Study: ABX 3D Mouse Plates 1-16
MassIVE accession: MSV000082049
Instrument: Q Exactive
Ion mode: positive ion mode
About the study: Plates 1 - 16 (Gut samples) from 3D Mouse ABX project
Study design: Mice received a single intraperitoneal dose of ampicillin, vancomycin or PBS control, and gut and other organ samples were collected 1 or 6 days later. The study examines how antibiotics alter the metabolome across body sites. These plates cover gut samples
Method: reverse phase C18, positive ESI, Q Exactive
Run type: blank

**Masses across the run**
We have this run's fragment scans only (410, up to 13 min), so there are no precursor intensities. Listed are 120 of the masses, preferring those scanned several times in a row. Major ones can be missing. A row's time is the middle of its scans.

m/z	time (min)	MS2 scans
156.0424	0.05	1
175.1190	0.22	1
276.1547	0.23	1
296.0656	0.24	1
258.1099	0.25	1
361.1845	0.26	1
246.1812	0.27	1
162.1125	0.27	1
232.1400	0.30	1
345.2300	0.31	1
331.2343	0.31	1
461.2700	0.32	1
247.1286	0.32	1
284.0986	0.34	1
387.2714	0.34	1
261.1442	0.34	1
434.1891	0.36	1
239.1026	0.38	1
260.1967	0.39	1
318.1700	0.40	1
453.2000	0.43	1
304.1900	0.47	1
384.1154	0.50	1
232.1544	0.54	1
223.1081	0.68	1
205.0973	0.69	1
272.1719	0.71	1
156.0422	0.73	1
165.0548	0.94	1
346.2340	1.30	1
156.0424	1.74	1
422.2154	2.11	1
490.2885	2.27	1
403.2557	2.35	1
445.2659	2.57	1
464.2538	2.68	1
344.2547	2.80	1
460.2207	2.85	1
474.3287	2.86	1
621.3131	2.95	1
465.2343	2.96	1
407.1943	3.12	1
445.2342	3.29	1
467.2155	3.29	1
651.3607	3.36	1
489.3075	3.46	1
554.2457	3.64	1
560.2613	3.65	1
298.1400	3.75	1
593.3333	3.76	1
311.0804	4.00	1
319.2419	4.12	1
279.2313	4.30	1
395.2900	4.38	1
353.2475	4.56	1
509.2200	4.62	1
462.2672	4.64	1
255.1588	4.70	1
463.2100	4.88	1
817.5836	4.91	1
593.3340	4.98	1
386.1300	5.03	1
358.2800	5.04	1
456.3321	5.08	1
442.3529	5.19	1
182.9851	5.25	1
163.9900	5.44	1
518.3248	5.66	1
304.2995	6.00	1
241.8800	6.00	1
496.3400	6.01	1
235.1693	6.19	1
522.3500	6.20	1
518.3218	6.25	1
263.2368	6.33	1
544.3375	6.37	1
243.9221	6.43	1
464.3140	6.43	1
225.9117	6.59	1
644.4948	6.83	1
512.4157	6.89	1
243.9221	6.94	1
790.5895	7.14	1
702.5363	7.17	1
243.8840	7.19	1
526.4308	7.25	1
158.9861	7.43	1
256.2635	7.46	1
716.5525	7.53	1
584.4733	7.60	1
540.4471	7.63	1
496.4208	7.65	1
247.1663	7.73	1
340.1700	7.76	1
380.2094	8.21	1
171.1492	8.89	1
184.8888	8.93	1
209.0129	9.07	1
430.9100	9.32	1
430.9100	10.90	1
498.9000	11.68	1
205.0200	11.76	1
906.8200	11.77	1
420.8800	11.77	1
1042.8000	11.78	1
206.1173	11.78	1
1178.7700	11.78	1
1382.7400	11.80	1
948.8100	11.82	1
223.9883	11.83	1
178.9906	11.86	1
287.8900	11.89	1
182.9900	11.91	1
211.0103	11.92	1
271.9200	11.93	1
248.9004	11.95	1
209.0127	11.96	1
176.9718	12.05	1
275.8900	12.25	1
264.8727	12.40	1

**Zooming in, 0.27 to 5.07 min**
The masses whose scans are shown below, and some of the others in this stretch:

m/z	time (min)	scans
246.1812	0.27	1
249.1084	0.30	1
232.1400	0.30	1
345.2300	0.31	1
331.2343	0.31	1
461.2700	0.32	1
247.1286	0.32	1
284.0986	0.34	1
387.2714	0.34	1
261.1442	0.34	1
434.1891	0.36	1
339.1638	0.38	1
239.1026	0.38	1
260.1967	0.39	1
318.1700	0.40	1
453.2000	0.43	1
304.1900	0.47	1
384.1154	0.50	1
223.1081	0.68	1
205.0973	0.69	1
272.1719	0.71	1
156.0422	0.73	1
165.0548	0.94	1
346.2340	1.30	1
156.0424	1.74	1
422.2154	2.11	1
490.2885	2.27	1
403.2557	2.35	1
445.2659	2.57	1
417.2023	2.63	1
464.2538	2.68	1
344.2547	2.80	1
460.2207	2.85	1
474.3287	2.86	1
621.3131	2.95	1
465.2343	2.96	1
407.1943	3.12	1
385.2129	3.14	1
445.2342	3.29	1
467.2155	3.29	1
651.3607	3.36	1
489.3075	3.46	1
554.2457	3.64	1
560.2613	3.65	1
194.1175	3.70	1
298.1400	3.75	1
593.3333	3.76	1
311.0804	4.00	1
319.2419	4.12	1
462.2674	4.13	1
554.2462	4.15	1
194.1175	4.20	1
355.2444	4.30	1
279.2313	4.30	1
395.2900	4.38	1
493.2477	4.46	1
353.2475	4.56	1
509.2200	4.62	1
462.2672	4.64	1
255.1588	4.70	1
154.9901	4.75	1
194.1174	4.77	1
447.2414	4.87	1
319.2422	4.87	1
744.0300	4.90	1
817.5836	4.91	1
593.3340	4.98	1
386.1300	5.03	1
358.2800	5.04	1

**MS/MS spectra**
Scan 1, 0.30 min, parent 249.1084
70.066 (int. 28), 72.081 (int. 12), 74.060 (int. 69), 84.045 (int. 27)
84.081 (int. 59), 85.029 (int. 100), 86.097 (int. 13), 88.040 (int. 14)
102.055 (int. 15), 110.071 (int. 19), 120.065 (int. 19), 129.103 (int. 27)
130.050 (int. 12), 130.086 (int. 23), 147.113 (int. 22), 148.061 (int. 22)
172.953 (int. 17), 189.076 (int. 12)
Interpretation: C9H17N2O6+; most likely C9H16N2O6 as [M+H]+. No structure assigned. Estimated probability 0.95.
Peak assignments: 70.066 C4H8N+; 72.081 C4H10N+; 74.060 C3H8NO+; 84.045 C4H6NO+; 84.081 C5H10N+; 85.029 C4H5O2+; 86.097 C5H12N+; 88.040 C3H6NO2+; 102.055 C4H8NO2+; 120.065 C4H10NO3+; 129.103 C6H13N2O+; 130.050 C5H8NO3+; 130.086 C6H12NO2+; 147.113 C6H15N2O2+; 148.061 C5H10NO4+; 189.076 C8H13O5+ (loss of CH4N2O)

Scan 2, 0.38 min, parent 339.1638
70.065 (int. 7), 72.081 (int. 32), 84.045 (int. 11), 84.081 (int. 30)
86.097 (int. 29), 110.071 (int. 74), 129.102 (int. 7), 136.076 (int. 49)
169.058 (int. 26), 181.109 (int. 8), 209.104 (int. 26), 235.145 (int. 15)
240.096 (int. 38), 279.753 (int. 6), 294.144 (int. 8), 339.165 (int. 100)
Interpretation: C13H24N4NaO5+; most likely C13H24N4O5 as [M+Na]+. No structure assigned. Another ion of the same compound would help confirm this. Estimated probability 0.92.
Peak assignments: 70.065 C4H8N+; 72.081 C4H10N+; 84.045 C4H6NO+; 84.081 C5H10N+; 86.097 C5H12N+; 110.071 C5H8N3+; 129.102 C6H13N2O+; 136.076 C8H10NO+; 169.058 C5H10N2NaO3+; 181.109 C8H13N4O+; 209.104 C9H13N4O2+; 240.096 C8H15N3NaO4+ (loss of C5H9NO); 294.144 C12H21N3NaO4+ (loss of CH3NO); 339.165 C13H24N4NaO5+ precursor

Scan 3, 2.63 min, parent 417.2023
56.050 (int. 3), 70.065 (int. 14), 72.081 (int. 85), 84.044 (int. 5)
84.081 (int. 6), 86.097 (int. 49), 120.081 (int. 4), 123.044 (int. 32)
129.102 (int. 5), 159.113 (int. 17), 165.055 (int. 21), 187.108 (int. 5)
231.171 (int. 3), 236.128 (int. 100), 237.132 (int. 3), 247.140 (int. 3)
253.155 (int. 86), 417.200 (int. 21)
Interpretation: C22H29N2O6+; most likely C22H28N2O6 as [M+H]+. No structure assigned. Estimated probability 0.97. Likely class: Phenols.
Peak assignments: 70.065 C4H8N+; 72.081 C4H10N+; 84.044 C4H6NO+; 84.081 C5H10N+; 86.097 C5H12N+; 120.081 C8H10N+; 123.044 C7H7O2+; 129.102 C6H13N2O+; 159.113 C7H15N2O2+; 165.055 C9H9O3+; 187.108 C8H15N2O3+; 236.128 C13H18NO3+; 253.155 C13H21N2O3+; 417.200 C22H29N2O6+ precursor
Structure candidates for C22H28N2O6 [M+H]+, most likely first: O=C(CCc1ccc(O)c(O)c1)NCCCCNC(=O)CCc1ccc(O)c(O)c1 (in silico) 0.20; O=C(CCc1ccc(O)cc1O)NCCCCNC(=O)CCc1ccc(O)cc1O 0.04; not listed 0.76

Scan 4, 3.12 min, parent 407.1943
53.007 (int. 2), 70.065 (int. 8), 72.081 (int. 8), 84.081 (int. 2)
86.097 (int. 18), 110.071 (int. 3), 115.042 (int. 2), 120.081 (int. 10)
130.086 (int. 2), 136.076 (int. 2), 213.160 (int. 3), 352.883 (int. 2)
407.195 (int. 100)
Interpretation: C22H28N2NaO4+; most likely C22H28N2O4 as [M+Na]+. No structure assigned. Another ion of the same compound would help confirm this. Estimated probability 0.91.
Peak assignments: 70.065 C4H8N+; 72.081 C4H10N+; 84.081 C5H10N+; 86.097 C5H12N+; 115.042 C8H5N+•; 120.081 C8H10N+; 130.086 C6H12NO2+; 136.076 C8H10NO+; 213.160 C11H21N2O2+; 407.195 C22H28N2NaO4+ precursor

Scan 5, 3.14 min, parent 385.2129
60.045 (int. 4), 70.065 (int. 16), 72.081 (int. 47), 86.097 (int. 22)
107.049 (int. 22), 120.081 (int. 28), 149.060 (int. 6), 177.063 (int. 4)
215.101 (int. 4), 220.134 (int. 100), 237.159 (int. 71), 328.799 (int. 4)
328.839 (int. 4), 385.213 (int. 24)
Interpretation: Comes out with scan 4, and together they fit one molecule, C22H28N2O4, as [M+Na]+ there and [M+H]+ here. That would make the ion C22H29N2O4+.
Peak assignments: 70.065 C4H8N+; 72.081 C4H10N+; 86.097 C5H12N+; 107.049 C7H7O+; 120.081 C8H10N+; 149.060 C9H9O2+; 220.134 C13H18NO2+; 237.159 C13H21N2O2+; 385.213 C22H29N2O4+ precursor

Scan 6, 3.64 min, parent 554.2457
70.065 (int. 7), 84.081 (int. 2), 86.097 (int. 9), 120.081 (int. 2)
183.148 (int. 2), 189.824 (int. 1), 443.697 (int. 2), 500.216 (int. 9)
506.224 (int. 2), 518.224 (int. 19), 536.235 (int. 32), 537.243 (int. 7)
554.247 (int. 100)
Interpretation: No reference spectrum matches. Formula candidates: C34H37NO4P+, score 0.12. Precursor loses H2O to 536.235, 2 H2O to 518.224, 3 H2O to 500.216. By mass alone: 120.081 C8H10N+, 86.097 C5H12N+, 84.081 C5H10N+, 70.065 C4H8N+. Often a marker: 86.097 (leucine or isoleucine immonium), 70.065 (proline immonium); isomers are possible.

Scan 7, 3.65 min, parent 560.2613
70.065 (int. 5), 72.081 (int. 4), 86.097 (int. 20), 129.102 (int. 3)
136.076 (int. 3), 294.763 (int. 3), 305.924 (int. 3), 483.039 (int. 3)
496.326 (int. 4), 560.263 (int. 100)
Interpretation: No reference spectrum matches. No confident formula. By mass alone: 136.076 C8H10NO+, 129.102 C6H13N2O+, 86.097 C5H12N+, 72.081 C4H10N+, 70.065 C4H8N+. Often a marker: 86.097 (leucine or isoleucine immonium), 70.065 (proline immonium); isomers are possible.

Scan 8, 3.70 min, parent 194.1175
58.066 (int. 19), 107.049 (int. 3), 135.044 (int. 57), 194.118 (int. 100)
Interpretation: Tentatively (4-carboxyphenyl)methyl-trimethylazanium, C[N+](C)(C)Cc1ccc(C(=O)O)cc1 (C11H16NO2, [M]+). Estimated probability 0.58.
Peak assignments: 58.066 C3H8N+; 107.049 C7H7O+ (loss of C4H9NO); 135.044 C8H7O2+ (loss of C3H9N); 194.118 C11H16NO2+ precursor
Structure candidates for C11H16NO2 [M]+, most likely first: (4-carboxyphenyl)methyl-trimethylazanium, C[N+](C)(C)Cc1ccc(C(=O)O)cc1 0.58; (3-carboxyphenyl)methyl-trimethylazanium, C[N+](C)(C)Cc1cccc(C(=O)O)c1 0.06; not listed 0.36

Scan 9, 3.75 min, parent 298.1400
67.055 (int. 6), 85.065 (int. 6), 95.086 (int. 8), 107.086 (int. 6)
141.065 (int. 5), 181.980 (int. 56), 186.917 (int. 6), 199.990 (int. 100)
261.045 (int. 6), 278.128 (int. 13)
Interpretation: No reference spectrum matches. No confident formula. By mass alone: 107.086 C8H11+, 95.086 C7H11+, 85.065 C5H9O+, 67.055 C5H7+.

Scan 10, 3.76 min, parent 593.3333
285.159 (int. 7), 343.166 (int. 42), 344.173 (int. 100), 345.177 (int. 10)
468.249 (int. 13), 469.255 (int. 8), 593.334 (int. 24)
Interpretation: C33H45N4O6+; most likely C33H44N4O6 as [M+H]+. No structure assigned. Estimated probability 0.74. Likely class: Tetrapyrroles and derivatives.
Peak assignments: 285.159 C17H21N2O2+; 343.166 C19H23N2O4+; 344.173 C19H24N2O4+•; 468.249 C26H34N3O5+; 593.334 C33H45N4O6+ precursor
Structure candidates for C33H44N4O6 [M+H]+, most likely first: CCC1=C(C)C(Cc2[nH]c(C=C3N=C(CC4NC(=O)C(C)C4CC)C(C)=C3CCC(=O)O)c(CCC(=O)O)c2C)NC1=O (in silico) 0.16; not listed 0.84

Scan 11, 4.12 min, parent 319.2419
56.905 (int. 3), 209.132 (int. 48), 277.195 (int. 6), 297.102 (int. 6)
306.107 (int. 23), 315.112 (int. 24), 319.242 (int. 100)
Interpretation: Tentative composition C24H31+. This scan alone may not settle the call. Estimated probability 0.74.
Peak assignments: 209.132 C16H17+; 277.195 C21H25+ (loss of C3H6); 319.242 C24H31+ precursor

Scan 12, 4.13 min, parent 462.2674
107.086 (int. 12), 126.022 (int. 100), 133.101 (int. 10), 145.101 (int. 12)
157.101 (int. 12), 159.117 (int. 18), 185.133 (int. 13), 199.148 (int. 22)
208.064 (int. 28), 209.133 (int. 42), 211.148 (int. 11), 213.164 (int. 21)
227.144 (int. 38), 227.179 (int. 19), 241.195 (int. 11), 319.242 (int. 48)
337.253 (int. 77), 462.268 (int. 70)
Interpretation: Tentative composition C26H40NO4S+. Estimated probability 0.64.
Peak assignments: 107.086 C8H11+; 126.022 C2H8NO3S+; 133.101 C10H13+; 145.101 C11H13+; 157.101 C12H13+; 159.117 C12H15+; 185.133 C14H17+; 199.148 C15H19+; 208.064 C7H14NO4S+; 209.133 C16H17+; 211.148 C16H19+; 213.164 C16H21+; 227.144 C16H19O+; 227.179 C17H23+; 241.195 C18H25+; 319.242 C24H31+; 337.253 C24H33O+; 462.268 C26H40NO4S+ precursor

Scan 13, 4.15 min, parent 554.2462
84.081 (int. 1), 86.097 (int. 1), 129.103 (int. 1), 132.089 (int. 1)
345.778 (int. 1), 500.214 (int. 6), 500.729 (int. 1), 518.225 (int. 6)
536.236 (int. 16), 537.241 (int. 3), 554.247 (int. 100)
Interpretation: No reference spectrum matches. Formula candidates: C36H32N3O3+, score 0.11. Precursor loses H2O to 536.236, 2 H2O to 518.225, 3 H2O to 500.214.

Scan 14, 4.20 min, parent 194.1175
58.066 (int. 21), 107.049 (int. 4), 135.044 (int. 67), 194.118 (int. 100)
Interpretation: Tentatively (4-carboxyphenyl)methyl-trimethylazanium, C[N+](C)(C)Cc1ccc(C(=O)O)cc1 (C11H16NO2, [M]+). Estimated probability 0.58.
Peak assignments: 58.066 C3H8N+; 107.049 C7H7O+ (loss of C4H9NO); 135.044 C8H7O2+ (loss of C3H9N); 194.118 C11H16NO2+ precursor
Structure candidates for C11H16NO2 [M]+, most likely first: (4-carboxyphenyl)methyl-trimethylazanium, C[N+](C)(C)Cc1ccc(C(=O)O)cc1 0.58; (3-carboxyphenyl)methyl-trimethylazanium, C[N+](C)(C)Cc1cccc(C(=O)O)c1 0.06; not listed 0.36

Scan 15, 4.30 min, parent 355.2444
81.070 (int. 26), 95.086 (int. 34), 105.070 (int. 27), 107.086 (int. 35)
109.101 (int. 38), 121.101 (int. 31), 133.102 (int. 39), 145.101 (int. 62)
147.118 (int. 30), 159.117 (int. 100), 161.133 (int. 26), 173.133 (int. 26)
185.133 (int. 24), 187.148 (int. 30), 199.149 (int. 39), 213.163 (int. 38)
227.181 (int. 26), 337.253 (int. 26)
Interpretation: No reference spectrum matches. No confident formula. By mass alone: 173.133 C13H17+, 161.133 C12H17+, 159.117 C12H15+, 147.118 C11H15+, 145.101 C11H13+, 133.102 C10H13+, 121.101 C9H13+, 109.101 C8H13+, 107.086 C8H11+, 105.070 C8H9+, 95.086 C7H11+, 81.070 C6H9+.

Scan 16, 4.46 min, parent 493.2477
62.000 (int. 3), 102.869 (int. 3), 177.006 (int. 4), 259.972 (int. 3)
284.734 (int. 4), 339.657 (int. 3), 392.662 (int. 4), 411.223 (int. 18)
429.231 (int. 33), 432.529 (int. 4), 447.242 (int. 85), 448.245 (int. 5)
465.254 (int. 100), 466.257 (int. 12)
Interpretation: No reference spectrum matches. Formula candidates: C24H37N4O5S+, score 0.28. Precursor loses CO to 465.254, CH2O2 to 447.242, CH2O2 + H2O to 429.231.

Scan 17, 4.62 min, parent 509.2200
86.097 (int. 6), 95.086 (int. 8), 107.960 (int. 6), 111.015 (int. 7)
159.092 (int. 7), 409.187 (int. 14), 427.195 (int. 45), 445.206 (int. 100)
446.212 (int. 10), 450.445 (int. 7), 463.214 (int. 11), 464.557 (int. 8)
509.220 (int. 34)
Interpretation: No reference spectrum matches. No confident formula. Precursor loses CH2O2 to 463.214, CH2O2 + H2O to 445.206. By mass alone: 159.092 C10H11N2+, 95.086 C7H11+, 86.097 C5H12N+.

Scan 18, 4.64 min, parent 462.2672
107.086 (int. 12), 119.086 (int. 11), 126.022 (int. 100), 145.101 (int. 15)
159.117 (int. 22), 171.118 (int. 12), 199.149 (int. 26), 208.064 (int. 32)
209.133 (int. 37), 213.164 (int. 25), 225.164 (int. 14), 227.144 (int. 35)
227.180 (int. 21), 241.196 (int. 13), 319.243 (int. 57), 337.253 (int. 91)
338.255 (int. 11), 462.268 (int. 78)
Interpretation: Tentative composition C26H40NO4S+. Estimated probability 0.64.
Peak assignments: 107.086 C8H11+; 119.086 C9H11+; 126.022 C2H8NO3S+; 145.101 C11H13+; 159.117 C12H15+; 171.118 C13H15+; 199.149 C15H19+; 208.064 C7H14NO4S+; 209.133 C16H17+; 213.164 C16H21+; 225.164 C17H21+; 227.144 C16H19O+; 227.180 C17H23+; 241.196 C18H25+; 319.243 C24H31+; 337.253 C24H33O+; 462.268 C26H40NO4S+ precursor

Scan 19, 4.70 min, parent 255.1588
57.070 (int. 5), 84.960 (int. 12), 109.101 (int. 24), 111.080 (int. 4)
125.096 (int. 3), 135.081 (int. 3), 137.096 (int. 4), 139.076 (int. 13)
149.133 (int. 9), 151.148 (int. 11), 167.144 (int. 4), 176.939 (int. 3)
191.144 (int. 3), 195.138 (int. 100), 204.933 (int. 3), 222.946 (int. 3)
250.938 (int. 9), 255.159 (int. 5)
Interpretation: C14H23O4+; most likely C14H22O4 as [M+H]+. No structure assigned. Estimated probability 0.90.
Peak assignments: 57.070 C4H9+; 109.101 C8H13+; 137.096 C9H13O+; 139.076 C8H11O2+; 149.133 C11H17+; 151.148 C11H19+; 167.144 C11H19O+ (loss of C3H4O3); 195.138 C12H19O2+ (loss of C2H4O2); 255.159 C14H23O4+ precursor

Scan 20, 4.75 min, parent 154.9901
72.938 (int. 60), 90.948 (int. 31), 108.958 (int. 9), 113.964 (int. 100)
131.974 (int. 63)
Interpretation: Likely inorganic or metal-containing ion. Estimated probability 0.80.

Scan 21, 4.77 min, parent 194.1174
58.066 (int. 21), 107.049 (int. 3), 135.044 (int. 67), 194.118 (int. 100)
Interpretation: Tentatively (4-carboxyphenyl)methyl-trimethylazanium, C[N+](C)(C)Cc1ccc(C(=O)O)cc1 (C11H16NO2, [M]+). Estimated probability 0.58.
Peak assignments: 58.066 C3H8N+; 107.049 C7H7O+ (loss of C4H9NO); 135.044 C8H7O2+ (loss of C3H9N); 194.118 C11H16NO2+ precursor
Structure candidates for C11H16NO2 [M]+, most likely first: (4-carboxyphenyl)methyl-trimethylazanium, C[N+](C)(C)Cc1ccc(C(=O)O)cc1 0.58; (3-carboxyphenyl)methyl-trimethylazanium, C[N+](C)(C)Cc1cccc(C(=O)O)c1 0.06; not listed 0.36

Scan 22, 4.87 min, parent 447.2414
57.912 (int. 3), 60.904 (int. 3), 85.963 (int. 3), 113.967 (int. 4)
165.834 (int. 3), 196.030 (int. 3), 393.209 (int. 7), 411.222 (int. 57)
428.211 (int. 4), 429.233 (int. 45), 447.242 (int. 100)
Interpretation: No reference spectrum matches. Formula candidates: C26H36KN2O2+, score 0.12; C25H36ClN2O3+, score 0.08. Precursor loses H2O to 429.233, 2 H2O to 411.222, 3 H2O to 393.209.

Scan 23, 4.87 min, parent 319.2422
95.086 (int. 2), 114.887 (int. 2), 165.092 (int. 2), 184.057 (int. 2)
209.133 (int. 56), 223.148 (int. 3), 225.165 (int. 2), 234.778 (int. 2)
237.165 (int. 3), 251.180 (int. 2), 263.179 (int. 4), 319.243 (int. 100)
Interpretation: Tentative composition C24H31+. Estimated probability 0.69.
Peak assignments: 209.133 C16H17+; 223.148 C17H19+ (loss of C7H12); 237.165 C18H21+ (loss of C6H10); 263.179 C20H23+ (loss of C4H8); 319.243 C24H31+ precursor

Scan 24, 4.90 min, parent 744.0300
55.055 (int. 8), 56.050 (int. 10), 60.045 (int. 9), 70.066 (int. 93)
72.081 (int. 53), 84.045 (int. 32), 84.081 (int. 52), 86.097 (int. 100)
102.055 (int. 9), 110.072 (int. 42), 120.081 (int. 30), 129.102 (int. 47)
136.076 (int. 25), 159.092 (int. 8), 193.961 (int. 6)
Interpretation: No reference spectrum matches. No confident formula. By mass alone: 159.092 C10H11N2+, 136.076 C8H10NO+, 129.102 C6H13N2O+, 120.081 C8H10N+, 110.072 C5H8N3+, 102.055 C4H8NO2+, 86.097 C5H12N+, 84.081 C5H10N+, 84.045 C4H6NO+, 72.081 C4H10N+, 70.066 C4H8N+, 60.045 C2H6NO+, 56.050 C3H6N+, 55.055 C4H7+. Often a marker: 136.076 (tyrosine immonium), 120.081 (phenylalanine immonium), 110.072 (histidine immonium); isomers are possible.

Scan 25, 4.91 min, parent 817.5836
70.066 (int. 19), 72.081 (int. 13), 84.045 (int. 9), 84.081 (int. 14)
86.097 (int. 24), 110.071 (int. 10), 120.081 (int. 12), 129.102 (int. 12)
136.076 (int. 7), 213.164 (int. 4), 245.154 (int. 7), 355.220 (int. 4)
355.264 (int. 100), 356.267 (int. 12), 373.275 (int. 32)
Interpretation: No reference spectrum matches. No confident formula. By mass alone: 136.076 C8H10NO+, 129.102 C6H13N2O+, 120.081 C8H10N+, 110.071 C5H8N3+, 86.097 C5H12N+, 84.081 C5H10N+, 84.045 C4H6NO+, 72.081 C4H10N+, 70.066 C4H8N+. Often a marker: 86.097 (leucine or isoleucine immonium), 70.066 (proline immonium); isomers are possible.

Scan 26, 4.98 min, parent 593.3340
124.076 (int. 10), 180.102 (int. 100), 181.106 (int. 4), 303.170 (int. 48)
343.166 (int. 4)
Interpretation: Tentatively Urobilinogen, CCC1=C(C)C(Cc2[nH]c(Cc3[nH]c(CC4NC(=O)C(C)=C4CC)c(C)c3CCC(=O)O)c(CCC(=O)O)c2C)NC1=O (C33H44N4O6, [M+H]+). Estimated probability 0.64. Likely class: Tetrapyrroles and derivatives.
Peak assignments: 124.076 C7H10NO+; 180.102 C10H14NO2+; 303.170 C17H23N2O3+; 343.166 C19H23N2O4+
Structure candidates for C33H44N4O6 [M+H]+, most likely first: Urobilinogen, CCC1=C(C)C(Cc2[nH]c(Cc3[nH]c(CC4NC(=O)C(C)=C4CC)c(C)c3CCC(=O)O)c(CCC(=O)O)c2C)NC1=O 0.64; CCC1=C(C)C(Cc2[nH]c(Cc3[nH]c(CC4NC(=O)C(CC)=C4C)c(C)c3CCC(=O)O)c(CCC(=O)O)c2C)NC1=O 0.06; not listed 0.30

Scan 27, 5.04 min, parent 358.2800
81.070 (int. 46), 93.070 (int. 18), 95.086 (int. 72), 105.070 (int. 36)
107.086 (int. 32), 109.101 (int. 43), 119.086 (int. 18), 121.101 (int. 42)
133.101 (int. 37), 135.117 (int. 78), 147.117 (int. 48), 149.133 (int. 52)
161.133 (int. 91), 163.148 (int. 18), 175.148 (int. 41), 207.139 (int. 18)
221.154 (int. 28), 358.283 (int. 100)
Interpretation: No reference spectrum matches. No confident formula. By mass alone: 149.133 C11H17+, 147.117 C11H15+, 135.117 C10H15+, 133.101 C10H13+, 121.101 C9H13+, 119.086 C9H11+, 109.101 C8H13+, 107.086 C8H11+, 105.070 C8H9+, 95.086 C7H11+, 93.070 C7H9+, 81.070 C6H9+.

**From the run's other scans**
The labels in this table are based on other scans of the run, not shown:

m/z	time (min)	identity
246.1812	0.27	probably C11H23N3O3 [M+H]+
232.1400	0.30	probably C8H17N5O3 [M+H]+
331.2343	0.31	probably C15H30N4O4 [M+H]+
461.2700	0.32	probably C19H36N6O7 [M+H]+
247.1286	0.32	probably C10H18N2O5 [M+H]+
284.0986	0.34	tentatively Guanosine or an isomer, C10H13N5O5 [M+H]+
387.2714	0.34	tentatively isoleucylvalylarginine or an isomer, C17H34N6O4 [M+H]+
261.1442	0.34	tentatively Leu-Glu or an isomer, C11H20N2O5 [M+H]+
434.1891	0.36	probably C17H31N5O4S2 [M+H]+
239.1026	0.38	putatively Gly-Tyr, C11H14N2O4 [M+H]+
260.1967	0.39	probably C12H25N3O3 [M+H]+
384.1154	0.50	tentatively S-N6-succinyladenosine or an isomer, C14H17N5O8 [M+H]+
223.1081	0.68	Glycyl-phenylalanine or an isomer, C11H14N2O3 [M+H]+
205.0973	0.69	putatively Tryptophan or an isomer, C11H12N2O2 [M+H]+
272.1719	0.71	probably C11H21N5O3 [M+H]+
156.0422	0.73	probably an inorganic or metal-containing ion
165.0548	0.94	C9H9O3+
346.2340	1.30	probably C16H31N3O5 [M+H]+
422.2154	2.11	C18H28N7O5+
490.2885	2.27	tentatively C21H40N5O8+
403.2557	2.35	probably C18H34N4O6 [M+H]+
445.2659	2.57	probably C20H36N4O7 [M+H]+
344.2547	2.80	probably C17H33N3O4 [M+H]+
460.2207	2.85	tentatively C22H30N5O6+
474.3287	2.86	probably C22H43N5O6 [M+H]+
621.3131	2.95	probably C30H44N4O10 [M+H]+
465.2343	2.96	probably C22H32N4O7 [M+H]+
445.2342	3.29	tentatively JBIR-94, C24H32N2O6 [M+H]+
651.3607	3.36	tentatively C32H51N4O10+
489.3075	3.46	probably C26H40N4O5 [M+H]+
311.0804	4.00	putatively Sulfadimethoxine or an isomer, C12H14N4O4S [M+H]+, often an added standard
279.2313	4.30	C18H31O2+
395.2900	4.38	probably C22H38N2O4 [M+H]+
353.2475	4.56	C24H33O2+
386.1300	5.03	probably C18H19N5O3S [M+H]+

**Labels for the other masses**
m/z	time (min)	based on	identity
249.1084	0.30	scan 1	probably C9H16N2O6 [M+H]+
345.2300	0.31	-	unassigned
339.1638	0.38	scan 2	probably C13H24N4O5 [M+Na]+
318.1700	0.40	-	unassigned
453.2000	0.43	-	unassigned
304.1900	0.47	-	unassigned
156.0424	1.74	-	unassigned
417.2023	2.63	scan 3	probably C22H28N2O6 [M+H]+
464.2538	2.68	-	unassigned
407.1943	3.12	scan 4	probably C22H28N2O4 [M+Na]+
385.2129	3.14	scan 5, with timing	probably [M+H]+ of the molecule that gives 407.1943 (C22H28N2O4)
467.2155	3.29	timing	probably [M+Na]+ of the molecule that gives 445.2342 (tentatively JBIR-94)
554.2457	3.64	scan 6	unassigned
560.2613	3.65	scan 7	unassigned
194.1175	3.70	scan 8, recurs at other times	tentatively (4-carboxyphenyl)methyl-trimethylazanium, C11H16NO2 [M]+, usually a lab contaminant (perhaps background, or a peak's tail)
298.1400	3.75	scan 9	unassigned
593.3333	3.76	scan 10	probably C33H44N4O6 [M+H]+
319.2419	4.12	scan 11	tentatively C24H31+
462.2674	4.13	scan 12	tentatively C26H40NO4S+
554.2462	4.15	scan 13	unassigned
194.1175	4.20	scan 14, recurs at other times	tentatively (4-carboxyphenyl)methyl-trimethylazanium, C11H16NO2 [M]+, usually a lab contaminant (perhaps background, or a peak's tail)
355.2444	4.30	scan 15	unassigned
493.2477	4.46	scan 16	unassigned
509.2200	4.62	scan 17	unassigned
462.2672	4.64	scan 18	tentatively C26H40NO4S+
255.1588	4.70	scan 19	probably C14H22O4 [M+H]+
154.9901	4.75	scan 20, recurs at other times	probably an inorganic or metal-containing ion (perhaps background, or a peak's tail)
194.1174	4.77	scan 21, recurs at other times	tentatively (4-carboxyphenyl)methyl-trimethylazanium, C11H16NO2 [M]+, usually a lab contaminant (perhaps background, or a peak's tail)
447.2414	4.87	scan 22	unassigned
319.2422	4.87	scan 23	tentatively C24H31+
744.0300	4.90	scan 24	unassigned
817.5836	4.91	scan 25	unassigned
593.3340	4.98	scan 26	tentatively Urobilinogen, C33H44N4O6 [M+H]+
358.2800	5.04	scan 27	unassigned

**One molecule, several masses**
- At 3.12 min, 2 masses probably come from one molecule, C22H28N2O4: 407.1943 [M+Na]+ and 385.2129 [M+H]+.
- At 3.29 min, 2 masses probably come from one molecule, tentatively JBIR-94 (C24H32N2O6): 445.2342 [M+H]+ and 467.2155 [M+Na]+.